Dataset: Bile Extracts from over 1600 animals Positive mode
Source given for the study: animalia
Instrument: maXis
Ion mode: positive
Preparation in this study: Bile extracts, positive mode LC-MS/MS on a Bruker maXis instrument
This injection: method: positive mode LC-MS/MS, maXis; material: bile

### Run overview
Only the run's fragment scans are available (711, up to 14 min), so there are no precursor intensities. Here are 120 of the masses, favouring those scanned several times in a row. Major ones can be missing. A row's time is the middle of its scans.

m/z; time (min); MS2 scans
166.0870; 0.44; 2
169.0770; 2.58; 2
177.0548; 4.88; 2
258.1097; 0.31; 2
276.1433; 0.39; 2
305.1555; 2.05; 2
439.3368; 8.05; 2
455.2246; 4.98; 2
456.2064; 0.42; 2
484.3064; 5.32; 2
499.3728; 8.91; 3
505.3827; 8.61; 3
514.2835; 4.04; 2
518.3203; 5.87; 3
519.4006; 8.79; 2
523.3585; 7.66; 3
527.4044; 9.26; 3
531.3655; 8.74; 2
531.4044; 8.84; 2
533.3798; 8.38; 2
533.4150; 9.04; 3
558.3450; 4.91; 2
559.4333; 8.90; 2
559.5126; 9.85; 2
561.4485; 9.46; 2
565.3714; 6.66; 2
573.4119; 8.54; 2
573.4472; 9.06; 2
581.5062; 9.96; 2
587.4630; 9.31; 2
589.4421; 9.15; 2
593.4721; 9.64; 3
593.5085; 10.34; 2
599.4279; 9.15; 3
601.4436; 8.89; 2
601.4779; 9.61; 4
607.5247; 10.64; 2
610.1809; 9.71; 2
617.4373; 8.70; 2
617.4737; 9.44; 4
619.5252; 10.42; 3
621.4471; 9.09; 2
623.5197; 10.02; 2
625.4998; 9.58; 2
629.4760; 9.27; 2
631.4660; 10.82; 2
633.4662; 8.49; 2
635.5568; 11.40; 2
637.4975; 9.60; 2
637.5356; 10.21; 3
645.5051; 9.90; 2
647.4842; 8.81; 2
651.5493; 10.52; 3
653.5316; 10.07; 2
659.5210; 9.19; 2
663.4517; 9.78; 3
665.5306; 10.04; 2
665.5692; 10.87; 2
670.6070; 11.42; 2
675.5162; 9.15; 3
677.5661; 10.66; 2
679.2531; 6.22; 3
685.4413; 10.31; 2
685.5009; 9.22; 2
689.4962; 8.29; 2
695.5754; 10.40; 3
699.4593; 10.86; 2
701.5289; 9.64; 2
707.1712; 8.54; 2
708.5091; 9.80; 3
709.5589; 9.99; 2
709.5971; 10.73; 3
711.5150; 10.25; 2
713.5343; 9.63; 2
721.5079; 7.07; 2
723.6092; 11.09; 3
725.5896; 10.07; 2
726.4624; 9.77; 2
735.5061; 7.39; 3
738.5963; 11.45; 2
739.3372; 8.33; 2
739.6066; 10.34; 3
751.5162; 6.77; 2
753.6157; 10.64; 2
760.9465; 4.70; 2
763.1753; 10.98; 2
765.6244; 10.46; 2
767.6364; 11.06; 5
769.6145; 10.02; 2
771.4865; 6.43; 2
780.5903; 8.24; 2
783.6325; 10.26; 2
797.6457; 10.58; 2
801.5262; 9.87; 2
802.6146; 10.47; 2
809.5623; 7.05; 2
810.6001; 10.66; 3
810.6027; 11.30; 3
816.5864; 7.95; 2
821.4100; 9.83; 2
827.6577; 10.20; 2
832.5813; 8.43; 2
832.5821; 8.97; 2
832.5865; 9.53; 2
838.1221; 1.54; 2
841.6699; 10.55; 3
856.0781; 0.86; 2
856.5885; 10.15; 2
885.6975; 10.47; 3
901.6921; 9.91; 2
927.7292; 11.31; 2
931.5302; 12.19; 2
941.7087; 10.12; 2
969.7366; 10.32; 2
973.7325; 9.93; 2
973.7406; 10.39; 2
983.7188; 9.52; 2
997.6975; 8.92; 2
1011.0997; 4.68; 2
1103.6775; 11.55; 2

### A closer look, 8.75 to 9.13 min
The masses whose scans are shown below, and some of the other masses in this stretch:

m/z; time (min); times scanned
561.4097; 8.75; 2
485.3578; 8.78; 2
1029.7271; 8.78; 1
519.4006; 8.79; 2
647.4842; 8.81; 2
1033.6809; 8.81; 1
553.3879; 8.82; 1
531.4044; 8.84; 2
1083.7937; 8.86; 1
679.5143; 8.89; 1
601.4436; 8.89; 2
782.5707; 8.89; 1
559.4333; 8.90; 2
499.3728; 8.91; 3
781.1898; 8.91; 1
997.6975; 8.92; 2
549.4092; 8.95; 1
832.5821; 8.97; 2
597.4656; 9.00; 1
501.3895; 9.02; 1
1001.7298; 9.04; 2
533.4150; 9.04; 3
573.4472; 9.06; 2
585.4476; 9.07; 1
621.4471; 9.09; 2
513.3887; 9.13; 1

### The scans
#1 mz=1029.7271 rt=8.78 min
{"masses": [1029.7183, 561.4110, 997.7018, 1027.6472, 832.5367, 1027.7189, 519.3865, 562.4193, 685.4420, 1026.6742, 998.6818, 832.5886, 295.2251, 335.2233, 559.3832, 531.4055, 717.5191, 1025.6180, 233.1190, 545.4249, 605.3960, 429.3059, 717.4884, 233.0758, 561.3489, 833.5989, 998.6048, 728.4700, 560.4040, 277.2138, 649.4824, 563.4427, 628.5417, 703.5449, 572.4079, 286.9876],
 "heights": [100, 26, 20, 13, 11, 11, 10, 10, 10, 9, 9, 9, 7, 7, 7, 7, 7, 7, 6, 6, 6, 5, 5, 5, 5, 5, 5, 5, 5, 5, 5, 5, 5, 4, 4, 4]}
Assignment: Precursor loses CH5N to 998.6818, CH4O to 997.7018. No confident formula. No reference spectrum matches.

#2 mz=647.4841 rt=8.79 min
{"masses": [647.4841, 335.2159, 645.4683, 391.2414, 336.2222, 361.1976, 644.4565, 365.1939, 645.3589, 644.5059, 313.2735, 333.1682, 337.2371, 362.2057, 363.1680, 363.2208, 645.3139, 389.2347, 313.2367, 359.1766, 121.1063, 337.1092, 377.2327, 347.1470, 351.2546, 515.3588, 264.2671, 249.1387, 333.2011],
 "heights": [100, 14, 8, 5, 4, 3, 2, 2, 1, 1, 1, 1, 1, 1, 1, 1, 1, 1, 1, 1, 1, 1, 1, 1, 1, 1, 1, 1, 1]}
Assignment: Best ion formula, uncertain: C37H68NaO7+.
Annotated peaks: 313.2735 C19H37O3+; 335.2159 C18H32NaO4+; 361.1976 C19H30NaO5+; 365.1939 C18H30NaO6+; 377.2327 C20H34NaO5+; 391.2414 C21H36NaO5+; 647.4841 precursor

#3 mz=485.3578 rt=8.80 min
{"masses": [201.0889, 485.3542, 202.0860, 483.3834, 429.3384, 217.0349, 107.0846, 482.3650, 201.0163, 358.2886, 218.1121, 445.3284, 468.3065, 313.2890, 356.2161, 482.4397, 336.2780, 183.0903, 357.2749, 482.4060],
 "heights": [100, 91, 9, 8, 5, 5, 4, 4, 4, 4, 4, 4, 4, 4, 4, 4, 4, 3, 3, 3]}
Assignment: Formula candidates: C26H49N2O6+ 0.12. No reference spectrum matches.

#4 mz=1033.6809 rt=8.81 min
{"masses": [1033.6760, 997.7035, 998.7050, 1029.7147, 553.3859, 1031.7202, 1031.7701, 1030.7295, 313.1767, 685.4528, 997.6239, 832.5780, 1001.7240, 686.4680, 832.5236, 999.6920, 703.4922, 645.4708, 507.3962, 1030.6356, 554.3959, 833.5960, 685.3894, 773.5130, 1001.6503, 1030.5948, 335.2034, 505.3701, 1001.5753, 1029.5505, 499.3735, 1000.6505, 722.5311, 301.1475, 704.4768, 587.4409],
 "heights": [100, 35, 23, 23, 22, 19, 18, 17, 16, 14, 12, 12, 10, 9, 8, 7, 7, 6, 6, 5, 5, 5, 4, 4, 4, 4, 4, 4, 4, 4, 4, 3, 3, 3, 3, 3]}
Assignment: Precursor loses CH4O to 1001.6503, H2S to 999.6920, HCl to 997.7035. No confident formula. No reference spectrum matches.

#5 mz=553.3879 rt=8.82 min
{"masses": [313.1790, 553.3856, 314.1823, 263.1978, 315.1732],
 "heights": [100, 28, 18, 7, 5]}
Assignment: Likely formula C30H58O5S ([M+Na]+, ion C30H58NaO5S+).
Annotated peaks: 313.1790 C15H30NaO3S+; 553.3856 precursor
Structure candidates for C30H58O5S [M+Na]+, most likely first: Didodecyl 3,3'-sulphinylbispropionate, CCCCCCCCCCCCOC(=O)CC[S+]([O-])CCC(=O)OCCCCCCCCCCCC (37%); other (63%)

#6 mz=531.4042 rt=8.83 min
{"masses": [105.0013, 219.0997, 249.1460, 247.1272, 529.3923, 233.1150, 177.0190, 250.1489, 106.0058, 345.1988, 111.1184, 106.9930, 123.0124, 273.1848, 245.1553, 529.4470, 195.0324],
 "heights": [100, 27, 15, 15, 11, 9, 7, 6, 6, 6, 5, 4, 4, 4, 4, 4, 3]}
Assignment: Appears at about the same time as scan 5, and the two masses fit one molecule, C30H58O5S, as [M+Na]+ there and [M+H]+ here. The ion is then C30H59O5S+.
Annotated peaks: 105.0013 C3H5O2S+; 123.0124 C3H7O3S+; 249.1460 C15H21O3+; 273.1848 C18H25O2+
Structure candidates for C30H58O5S [M+H]+, most likely first: Didodecyl 3,3'-sulphinylbispropionate, CCCCCCCCCCCCOC(=O)CC[S+]([O-])CCC(=O)OCCCCCCCCCCCC (44%); CCCCCCCCCCCCOC(=O)CCSCC(O)C(=O)OCCCCCCCCCCCC (4%); other (52%)

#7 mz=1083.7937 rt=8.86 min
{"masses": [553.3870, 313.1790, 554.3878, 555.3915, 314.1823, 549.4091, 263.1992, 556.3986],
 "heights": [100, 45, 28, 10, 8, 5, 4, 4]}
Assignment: Comes out with scan 5, and the two masses fit one molecule, C30H58O5S, as [M+Na]+ there and [2M+Na]+ here. The ion is then C60H116NaO10S2+.

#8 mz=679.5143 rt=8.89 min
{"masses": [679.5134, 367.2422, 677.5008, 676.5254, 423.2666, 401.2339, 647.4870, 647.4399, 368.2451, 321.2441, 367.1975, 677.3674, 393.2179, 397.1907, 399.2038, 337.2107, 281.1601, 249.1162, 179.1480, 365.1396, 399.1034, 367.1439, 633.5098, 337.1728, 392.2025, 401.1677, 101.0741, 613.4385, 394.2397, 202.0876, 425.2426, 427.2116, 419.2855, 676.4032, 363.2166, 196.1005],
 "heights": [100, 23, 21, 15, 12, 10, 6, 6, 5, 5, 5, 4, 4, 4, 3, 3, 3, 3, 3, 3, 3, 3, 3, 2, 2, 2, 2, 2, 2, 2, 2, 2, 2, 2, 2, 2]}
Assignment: Precursor loses CH4O to 647.4870, CH2O2 to 633.5098. No confident formula. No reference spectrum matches.

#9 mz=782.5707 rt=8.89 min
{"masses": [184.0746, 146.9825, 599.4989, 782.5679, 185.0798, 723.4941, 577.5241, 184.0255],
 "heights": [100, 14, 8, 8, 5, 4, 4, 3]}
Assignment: Composition C42H82NNaO8P+; not identified further. Class: Glycerophospholipids. A better scan would help confirm this.

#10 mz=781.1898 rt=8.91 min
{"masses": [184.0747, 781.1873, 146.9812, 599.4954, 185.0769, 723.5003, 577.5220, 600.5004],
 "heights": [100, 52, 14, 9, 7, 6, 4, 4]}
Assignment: Likely siloxane background ion. A better scan would help confirm this.

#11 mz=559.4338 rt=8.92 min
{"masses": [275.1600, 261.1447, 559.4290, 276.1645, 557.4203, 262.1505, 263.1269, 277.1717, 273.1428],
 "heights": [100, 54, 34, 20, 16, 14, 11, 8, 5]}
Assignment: Best ion formula, uncertain: C33H60NaO5+.
Annotated peaks: 261.1447 C14H22NaO3+; 275.1600 C15H24NaO3+; 559.4290 precursor

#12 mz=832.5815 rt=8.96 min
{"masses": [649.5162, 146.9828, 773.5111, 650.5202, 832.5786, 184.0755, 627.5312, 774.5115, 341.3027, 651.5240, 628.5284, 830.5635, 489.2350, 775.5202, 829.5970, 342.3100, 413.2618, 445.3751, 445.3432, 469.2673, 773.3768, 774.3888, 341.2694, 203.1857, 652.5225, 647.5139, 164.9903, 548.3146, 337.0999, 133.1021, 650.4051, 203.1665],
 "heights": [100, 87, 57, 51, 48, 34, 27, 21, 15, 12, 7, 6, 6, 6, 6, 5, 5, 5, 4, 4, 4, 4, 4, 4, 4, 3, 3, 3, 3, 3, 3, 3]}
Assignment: Best ion formula, uncertain: C46H84NNaO8P+. Class: Glycerophospholipids.
Annotated peaks: 184.0755 C12H10NO+; 341.3027 C21H41O3+; 342.3100 C22H41NNa+; 489.2350 C25H39NaO6P+; 773.5111 C43H75NaO8P+ loss of C3H9N; 775.5202 C43H77NaO8P+ loss of C3H7N; 832.5786 precursor

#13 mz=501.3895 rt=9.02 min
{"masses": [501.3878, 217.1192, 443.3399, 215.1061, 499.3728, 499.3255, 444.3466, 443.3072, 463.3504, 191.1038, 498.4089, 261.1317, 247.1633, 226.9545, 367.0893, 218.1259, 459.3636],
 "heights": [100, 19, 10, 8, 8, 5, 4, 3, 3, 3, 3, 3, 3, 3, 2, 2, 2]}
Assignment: Formula candidates: C27H53N2O6+ 0.15. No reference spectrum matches.

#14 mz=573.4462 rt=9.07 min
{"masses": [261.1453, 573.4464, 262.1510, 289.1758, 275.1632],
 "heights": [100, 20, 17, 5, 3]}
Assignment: Best ion formula, uncertain: C34H62NaO5+. A better scan would help confirm this.
Annotated peaks: 261.1453 C14H22NaO3+; 289.1758 C16H26NaO3+; 573.4464 precursor

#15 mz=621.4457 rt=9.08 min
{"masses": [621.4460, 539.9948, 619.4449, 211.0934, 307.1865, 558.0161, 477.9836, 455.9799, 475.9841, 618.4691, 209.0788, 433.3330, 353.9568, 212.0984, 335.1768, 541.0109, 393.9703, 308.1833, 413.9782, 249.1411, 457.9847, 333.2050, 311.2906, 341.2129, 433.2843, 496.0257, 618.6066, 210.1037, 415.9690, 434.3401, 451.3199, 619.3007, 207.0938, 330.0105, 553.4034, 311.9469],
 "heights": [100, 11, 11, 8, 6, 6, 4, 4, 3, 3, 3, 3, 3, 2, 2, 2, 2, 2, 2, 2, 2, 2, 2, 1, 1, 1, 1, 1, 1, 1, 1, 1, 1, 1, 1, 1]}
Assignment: Best ion formula, uncertain: C38H62NaO5+. This ion alone may not settle the call.

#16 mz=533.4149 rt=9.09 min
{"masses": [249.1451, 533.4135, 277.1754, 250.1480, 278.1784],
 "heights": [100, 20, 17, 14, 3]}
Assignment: Best ion formula, uncertain: C31H58NaO5+.
Annotated peaks: 249.1451 C13H22NaO3+; 277.1754 C15H26NaO3+; 533.4135 precursor

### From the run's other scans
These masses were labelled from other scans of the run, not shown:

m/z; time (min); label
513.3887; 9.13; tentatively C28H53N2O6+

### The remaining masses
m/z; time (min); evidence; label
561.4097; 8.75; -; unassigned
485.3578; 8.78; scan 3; unassigned
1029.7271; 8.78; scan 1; unassigned
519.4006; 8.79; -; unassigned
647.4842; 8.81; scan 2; tentatively C37H68NaO7+
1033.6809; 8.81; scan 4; unassigned
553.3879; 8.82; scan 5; probably C30H58O5S [M+Na]+
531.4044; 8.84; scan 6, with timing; probably [M+H]+ of the molecule that gives 553.3879 (C30H58O5S)
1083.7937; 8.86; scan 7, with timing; probably [2M+Na]+ of the molecule that gives 553.3879 (C30H58O5S)
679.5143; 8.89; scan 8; unassigned
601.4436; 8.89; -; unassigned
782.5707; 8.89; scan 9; probably C42H82NNaO8P+
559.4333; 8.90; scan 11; tentatively C33H60NaO5+
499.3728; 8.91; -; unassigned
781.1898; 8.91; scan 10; probably a siloxane background ion
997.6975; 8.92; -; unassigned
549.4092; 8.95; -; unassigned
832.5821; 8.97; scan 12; tentatively C46H84NNaO8P+
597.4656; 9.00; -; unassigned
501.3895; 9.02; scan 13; unassigned
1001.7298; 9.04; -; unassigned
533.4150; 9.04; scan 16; tentatively C31H58NaO5+
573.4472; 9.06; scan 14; tentatively C34H62NaO5+
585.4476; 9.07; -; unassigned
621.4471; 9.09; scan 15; tentatively C38H62NaO5+

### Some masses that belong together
- At 8.82 min, 3 masses probably come from one molecule, C30H58O5S: 553.3879 [M+Na]+, 531.4044 [M+H]+ and 1083.7937 [2M+Na]+.